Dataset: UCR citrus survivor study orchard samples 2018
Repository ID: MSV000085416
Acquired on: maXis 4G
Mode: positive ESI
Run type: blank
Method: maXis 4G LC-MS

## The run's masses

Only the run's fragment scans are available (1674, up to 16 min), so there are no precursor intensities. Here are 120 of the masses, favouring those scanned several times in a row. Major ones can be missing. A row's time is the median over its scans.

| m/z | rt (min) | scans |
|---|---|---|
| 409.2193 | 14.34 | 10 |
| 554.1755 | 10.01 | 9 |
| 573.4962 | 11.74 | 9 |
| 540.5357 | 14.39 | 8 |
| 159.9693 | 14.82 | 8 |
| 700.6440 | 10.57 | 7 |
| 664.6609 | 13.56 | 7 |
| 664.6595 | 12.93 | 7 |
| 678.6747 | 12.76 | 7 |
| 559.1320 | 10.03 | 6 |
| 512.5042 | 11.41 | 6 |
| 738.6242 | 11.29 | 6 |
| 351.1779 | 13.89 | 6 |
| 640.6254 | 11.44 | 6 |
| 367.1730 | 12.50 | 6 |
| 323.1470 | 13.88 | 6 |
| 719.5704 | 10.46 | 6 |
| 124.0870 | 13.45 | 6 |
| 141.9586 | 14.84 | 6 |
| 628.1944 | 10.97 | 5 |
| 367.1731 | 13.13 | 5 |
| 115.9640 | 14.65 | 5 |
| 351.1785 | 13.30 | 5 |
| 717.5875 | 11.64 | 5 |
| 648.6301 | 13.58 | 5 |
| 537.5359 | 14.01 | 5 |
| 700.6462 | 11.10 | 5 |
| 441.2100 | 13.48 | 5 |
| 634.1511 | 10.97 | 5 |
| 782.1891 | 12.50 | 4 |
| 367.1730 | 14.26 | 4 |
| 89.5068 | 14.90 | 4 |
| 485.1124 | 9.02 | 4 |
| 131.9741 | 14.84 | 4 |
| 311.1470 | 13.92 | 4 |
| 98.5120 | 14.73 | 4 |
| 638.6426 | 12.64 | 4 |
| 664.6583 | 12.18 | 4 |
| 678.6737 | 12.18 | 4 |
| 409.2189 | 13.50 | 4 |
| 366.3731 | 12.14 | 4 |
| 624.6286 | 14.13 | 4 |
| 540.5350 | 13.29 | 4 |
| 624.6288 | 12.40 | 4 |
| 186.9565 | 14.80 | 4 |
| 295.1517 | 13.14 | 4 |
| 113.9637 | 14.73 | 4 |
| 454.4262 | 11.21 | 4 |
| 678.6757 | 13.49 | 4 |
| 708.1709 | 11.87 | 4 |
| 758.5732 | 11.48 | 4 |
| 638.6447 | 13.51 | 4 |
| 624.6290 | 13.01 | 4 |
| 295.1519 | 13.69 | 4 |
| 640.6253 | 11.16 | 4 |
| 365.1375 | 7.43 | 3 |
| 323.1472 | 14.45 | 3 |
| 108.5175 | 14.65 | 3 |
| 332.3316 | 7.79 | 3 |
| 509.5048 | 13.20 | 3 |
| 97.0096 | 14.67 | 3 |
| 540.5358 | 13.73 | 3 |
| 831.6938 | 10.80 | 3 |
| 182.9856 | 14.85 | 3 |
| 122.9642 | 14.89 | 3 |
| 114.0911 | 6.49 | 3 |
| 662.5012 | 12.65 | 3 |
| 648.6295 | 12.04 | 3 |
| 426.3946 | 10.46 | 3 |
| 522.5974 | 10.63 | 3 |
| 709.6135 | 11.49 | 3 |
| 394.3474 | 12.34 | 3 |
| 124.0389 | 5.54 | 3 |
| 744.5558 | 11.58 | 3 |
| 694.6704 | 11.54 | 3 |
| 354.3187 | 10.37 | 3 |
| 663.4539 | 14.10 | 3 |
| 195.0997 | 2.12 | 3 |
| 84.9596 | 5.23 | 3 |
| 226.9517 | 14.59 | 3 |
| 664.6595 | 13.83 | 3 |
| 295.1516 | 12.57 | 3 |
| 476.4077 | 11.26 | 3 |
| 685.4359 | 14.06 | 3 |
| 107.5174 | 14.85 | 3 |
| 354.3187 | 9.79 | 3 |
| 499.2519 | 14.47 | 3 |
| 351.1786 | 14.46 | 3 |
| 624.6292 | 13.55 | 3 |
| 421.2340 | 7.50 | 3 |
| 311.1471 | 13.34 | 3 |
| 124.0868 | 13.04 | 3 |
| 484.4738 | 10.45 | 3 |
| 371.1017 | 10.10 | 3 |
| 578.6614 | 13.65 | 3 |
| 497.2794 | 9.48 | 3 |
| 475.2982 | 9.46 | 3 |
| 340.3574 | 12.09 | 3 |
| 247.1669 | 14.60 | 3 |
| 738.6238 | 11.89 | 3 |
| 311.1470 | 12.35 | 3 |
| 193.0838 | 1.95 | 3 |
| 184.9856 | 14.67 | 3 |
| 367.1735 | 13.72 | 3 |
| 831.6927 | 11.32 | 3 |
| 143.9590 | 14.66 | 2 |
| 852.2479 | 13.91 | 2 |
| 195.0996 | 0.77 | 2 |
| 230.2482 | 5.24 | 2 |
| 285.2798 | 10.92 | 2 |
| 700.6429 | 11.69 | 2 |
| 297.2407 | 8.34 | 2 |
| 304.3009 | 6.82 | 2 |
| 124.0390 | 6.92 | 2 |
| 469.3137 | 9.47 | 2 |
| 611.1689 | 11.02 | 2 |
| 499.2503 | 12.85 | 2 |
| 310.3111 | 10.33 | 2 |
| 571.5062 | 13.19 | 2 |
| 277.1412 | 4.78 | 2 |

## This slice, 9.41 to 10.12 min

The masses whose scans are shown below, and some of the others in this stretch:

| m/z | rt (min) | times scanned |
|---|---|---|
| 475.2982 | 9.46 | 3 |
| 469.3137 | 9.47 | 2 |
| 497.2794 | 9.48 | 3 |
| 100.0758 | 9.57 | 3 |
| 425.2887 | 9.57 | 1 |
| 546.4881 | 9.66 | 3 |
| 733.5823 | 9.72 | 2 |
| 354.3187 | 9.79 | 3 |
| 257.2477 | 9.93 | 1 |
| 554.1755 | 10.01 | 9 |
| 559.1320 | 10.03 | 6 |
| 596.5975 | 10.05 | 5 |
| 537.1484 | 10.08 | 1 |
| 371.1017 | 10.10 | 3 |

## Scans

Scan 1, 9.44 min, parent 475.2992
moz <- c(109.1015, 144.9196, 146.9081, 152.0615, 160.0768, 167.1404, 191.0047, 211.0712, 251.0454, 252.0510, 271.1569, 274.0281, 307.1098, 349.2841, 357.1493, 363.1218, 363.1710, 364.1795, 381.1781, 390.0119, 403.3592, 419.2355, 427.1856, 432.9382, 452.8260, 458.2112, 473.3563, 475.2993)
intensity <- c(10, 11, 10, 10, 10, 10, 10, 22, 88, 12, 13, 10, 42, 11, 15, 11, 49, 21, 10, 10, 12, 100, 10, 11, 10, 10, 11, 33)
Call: Tentative composition C28H44O4P+. A better scan would help confirm this.
Peak formulas, by exact mass: m/z 475.2993 precursor; m/z 419.2355 C24H36O4P+ (C4H8 lost); m/z 364.1795 C20H29O4P+•; m/z 363.1710 C20H28O4P+; m/z 307.1098 C16H20O4P+; m/z 251.0454 C12H12O4P+; m/z 109.1015 C8H13+

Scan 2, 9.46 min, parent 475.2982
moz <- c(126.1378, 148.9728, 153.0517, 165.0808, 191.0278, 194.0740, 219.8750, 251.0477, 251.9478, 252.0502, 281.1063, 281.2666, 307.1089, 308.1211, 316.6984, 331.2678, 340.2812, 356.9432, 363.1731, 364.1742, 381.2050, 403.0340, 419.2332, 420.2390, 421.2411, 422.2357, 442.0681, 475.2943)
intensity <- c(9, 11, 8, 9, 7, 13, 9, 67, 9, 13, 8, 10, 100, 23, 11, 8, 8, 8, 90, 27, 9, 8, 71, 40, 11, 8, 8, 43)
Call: Tentative composition C28H44O4P+.
Peak formulas, by exact mass: m/z 475.2943 precursor; m/z 419.2332 C24H36O4P+ (C4H8 lost); m/z 363.1731 C20H28O4P+; m/z 307.1089 C16H20O4P+
Structure candidates for C28H43O4P [M+H]+, most likely first: CC(C)(C)CC(C)(C)c1ccc(OP(=O)(O)Oc2ccc(C(C)(C)CC(C)(C)C)cc2)cc1 (7%); bis(2,4-ditert-butylphenyl) hydrogen phosphate, CC(C)(C)c1ccc(OP(=O)(O)Oc2ccc(C(C)(C)C)cc2C(C)(C)C)c(C(C)(C)C)c1 (6%); something else (87%)

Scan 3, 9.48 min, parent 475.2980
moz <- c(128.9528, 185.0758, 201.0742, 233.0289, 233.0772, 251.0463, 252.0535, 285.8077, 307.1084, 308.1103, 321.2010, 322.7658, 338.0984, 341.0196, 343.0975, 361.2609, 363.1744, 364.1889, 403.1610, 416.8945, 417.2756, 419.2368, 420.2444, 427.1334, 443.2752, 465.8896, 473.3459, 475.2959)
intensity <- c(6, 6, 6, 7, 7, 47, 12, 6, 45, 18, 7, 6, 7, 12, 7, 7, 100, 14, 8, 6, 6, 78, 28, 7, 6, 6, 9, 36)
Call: Tentative composition C28H44O4P+.

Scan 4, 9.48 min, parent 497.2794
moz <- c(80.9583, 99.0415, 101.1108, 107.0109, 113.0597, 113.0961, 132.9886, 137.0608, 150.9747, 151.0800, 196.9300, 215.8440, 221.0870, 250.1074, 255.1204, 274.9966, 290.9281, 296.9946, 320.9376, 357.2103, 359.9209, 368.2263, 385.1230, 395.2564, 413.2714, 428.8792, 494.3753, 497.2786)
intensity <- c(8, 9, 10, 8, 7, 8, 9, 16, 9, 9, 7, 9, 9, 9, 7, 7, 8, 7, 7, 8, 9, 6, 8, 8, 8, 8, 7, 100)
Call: Tentative composition C28H43NaO4P+. Another ion of the same compound would help confirm this.

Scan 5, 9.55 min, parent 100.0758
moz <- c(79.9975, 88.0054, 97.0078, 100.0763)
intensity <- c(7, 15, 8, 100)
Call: Tentative composition C5H10NO+.

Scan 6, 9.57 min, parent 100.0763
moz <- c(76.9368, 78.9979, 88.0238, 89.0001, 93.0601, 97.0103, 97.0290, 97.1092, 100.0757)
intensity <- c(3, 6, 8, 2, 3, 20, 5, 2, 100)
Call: Tentative composition C5H10NO+. A better scan would help confirm this.

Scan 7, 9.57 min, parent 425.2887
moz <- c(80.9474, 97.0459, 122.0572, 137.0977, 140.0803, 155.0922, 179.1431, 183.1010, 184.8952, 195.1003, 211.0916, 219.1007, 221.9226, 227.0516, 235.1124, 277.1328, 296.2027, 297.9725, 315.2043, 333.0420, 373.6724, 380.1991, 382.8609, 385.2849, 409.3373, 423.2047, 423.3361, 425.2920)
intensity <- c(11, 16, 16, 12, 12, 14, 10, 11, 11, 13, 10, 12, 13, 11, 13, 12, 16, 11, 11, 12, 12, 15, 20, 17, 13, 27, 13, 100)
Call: Low-mass fragments fit 155.0922 C6H11N4O+. Formula: undetermined. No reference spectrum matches.

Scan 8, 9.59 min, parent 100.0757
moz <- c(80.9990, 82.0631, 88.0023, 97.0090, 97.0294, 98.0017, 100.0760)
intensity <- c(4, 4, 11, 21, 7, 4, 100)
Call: Tentative composition C5H10NO+. A better scan would help confirm this.

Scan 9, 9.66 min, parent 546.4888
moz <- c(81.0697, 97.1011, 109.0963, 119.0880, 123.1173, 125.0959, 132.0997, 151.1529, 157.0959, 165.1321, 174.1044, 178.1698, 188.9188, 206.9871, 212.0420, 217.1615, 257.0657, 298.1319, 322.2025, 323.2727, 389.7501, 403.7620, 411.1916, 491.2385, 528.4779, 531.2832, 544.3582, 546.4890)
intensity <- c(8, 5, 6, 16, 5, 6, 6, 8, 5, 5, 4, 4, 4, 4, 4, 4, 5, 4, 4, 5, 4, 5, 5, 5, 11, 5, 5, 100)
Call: Precursor loses H2O to 528.4779. Low-mass fragments fit 123.1173 C9H15+, 97.1011 C7H13+, 81.0697 C6H9+. Formula: undetermined. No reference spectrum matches.

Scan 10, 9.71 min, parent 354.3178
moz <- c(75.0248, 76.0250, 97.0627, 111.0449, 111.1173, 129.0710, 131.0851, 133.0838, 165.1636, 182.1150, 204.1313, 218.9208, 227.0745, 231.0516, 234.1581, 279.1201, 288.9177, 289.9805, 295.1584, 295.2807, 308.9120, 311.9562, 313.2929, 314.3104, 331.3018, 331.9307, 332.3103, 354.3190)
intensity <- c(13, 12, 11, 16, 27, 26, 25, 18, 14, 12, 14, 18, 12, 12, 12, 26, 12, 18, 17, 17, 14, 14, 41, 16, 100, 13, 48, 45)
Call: Low-mass fragments fit 165.1636 C12H21+, 131.0851 C10H11+, 111.1173 C8H15+. Formula: undetermined. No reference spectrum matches.

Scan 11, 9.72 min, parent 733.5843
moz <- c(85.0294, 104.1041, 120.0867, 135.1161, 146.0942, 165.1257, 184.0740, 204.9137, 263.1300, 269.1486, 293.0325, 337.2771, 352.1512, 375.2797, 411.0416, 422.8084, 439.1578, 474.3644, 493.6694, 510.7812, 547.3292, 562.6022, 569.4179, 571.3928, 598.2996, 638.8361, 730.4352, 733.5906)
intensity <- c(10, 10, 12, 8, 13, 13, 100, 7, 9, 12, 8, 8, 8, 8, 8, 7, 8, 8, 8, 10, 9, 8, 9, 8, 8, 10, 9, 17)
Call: Tentative composition C40H82N2O7P+.
Peak formulas, by exact mass: m/z 733.5906 precursor; m/z 352.1512 C14H27NO7P+; m/z 269.1486 C13H21N2O4+; m/z 184.0740 C5H15NO4P+; m/z 135.1161 C10H15+

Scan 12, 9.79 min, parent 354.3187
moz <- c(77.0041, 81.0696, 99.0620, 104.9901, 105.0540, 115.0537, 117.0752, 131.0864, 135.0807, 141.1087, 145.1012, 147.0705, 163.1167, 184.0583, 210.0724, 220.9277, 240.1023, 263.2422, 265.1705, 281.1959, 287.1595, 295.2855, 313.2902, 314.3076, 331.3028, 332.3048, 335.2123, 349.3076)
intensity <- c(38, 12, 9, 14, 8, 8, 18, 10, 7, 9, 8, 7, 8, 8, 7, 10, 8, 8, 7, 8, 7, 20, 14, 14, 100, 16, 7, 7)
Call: Low-mass fragments fit 145.1012 C11H13+, 135.0807 C9H11O+, 115.0537 C9H7+, 105.0540 C4H9O3+, 81.0696 C6H9+. Formula: undetermined. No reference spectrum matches.

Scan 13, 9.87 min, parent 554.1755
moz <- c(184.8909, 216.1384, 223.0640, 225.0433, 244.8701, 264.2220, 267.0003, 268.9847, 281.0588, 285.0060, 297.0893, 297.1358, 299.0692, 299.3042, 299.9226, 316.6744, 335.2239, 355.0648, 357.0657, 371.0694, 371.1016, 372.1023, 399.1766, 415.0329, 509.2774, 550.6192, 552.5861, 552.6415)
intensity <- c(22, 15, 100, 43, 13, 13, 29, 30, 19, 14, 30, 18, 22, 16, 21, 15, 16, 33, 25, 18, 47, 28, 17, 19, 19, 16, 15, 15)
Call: Likely siloxane background ion. A better scan would help confirm this.

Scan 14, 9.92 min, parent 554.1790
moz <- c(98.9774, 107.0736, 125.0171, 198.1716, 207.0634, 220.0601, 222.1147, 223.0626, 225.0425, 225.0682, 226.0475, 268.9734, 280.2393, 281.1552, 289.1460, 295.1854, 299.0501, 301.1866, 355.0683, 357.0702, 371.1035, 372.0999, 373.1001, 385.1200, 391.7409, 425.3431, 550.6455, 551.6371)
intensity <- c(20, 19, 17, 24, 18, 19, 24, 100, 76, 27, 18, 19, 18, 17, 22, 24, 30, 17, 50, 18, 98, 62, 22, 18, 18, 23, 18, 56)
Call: Likely siloxane background ion. A better scan would help confirm this.

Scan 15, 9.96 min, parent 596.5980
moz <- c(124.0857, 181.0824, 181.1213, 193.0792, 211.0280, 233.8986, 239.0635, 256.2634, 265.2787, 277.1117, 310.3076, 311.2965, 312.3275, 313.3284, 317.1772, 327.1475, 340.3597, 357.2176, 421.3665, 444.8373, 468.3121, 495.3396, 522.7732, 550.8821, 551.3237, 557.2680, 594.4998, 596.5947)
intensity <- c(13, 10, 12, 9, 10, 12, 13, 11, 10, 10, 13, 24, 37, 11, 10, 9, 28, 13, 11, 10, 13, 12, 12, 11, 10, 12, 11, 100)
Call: Tentative composition C38H78NO3+.

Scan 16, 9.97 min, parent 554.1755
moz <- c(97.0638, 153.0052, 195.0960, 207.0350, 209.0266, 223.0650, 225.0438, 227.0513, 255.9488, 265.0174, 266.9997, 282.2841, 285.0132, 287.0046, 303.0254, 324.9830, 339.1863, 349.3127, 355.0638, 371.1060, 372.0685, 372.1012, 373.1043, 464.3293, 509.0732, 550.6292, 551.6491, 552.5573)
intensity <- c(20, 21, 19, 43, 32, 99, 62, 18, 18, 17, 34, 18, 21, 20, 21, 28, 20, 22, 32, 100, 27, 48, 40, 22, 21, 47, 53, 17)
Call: Likely siloxane background ion. A better scan would help confirm this.

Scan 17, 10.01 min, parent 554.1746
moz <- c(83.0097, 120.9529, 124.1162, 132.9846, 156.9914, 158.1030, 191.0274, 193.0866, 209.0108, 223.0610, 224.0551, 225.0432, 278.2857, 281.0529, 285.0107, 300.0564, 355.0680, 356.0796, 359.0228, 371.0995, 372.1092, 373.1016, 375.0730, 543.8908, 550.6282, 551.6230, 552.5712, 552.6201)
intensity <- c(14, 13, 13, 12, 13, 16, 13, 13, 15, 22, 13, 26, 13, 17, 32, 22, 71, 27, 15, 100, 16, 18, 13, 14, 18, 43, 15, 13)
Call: Formula: undetermined. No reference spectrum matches.

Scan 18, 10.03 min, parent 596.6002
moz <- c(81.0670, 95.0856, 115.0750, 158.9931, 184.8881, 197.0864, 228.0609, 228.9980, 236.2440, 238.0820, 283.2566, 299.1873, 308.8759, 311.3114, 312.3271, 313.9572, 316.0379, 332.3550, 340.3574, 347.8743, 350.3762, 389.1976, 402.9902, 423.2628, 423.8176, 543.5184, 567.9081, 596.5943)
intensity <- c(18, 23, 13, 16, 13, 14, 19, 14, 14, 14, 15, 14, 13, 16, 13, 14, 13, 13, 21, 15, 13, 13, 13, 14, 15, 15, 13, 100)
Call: Tentative composition C38H78NO3+. A better scan would help confirm this. Much of the strong signal is not assigned to this ion.

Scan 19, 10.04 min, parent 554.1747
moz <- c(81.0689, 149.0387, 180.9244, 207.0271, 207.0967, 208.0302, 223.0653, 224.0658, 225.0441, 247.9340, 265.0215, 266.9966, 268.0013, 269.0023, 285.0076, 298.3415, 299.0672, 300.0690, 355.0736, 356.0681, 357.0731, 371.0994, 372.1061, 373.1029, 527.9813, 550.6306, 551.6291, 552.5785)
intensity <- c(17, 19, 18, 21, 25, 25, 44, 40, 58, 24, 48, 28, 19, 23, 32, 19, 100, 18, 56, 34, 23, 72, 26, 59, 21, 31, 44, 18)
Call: Likely siloxane background ion. A better scan would help confirm this.

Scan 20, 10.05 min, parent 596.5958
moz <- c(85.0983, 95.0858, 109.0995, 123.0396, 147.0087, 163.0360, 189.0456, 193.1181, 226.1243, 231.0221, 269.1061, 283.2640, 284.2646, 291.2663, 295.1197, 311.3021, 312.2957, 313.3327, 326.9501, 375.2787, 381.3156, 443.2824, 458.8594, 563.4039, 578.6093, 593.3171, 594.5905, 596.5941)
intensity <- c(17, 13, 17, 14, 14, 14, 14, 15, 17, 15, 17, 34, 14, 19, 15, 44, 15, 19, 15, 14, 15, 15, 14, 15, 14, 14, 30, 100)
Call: Tentative composition C38H78NO3+. A better scan would help confirm this. Much of the strong signal is not assigned to this ion.

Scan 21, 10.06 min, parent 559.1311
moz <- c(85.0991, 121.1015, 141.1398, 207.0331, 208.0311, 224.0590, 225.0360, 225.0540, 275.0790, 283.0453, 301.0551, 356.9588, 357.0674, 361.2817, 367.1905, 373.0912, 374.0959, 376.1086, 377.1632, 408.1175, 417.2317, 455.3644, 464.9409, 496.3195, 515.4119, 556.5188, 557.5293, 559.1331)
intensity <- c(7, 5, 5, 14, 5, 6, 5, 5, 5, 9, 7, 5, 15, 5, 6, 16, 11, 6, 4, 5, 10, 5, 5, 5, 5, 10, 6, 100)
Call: Low-mass fragments fit 121.1015 C9H13+. Formula: undetermined. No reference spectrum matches.

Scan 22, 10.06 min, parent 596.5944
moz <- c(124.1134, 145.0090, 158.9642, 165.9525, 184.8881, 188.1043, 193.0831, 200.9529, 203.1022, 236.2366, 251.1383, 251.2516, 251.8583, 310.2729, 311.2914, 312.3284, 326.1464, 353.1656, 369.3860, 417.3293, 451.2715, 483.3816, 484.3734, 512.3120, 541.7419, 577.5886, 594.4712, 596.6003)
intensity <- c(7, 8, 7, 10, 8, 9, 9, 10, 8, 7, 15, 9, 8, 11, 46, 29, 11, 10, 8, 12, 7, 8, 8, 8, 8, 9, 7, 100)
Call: Tentative composition C38H78NO3+. A better scan would help confirm this.

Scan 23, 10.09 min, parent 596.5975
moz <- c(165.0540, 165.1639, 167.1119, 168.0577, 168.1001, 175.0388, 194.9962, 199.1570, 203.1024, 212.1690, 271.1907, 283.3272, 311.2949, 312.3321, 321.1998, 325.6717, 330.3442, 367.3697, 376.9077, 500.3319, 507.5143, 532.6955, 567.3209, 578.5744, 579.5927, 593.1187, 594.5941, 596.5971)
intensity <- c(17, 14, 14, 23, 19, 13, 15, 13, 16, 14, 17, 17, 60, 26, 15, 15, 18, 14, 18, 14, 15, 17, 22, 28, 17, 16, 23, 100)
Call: Tentative composition C38H78NO3+. Much of the strong signal is not assigned to this ion.

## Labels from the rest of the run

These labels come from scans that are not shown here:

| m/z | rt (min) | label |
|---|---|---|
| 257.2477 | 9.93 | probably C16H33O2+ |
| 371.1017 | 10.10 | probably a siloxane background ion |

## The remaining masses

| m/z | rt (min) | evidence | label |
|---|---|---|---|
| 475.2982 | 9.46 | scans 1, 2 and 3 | tentatively C28H44O4P+ |
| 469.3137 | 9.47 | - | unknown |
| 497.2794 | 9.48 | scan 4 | tentatively C28H43NaO4P+ |
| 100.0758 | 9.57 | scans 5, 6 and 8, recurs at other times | tentatively C5H10NO+ (perhaps background, or a peak's tail) |
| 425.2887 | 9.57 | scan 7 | unknown |
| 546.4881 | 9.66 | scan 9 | unknown |
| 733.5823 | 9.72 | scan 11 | tentatively C40H82N2O7P+ |
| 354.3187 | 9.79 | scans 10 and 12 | unknown |
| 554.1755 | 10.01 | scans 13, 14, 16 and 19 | probably a siloxane background ion |
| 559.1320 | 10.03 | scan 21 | unknown |
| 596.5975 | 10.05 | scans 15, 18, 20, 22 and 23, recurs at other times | tentatively C38H78NO3+ (perhaps background, or a peak's tail) |
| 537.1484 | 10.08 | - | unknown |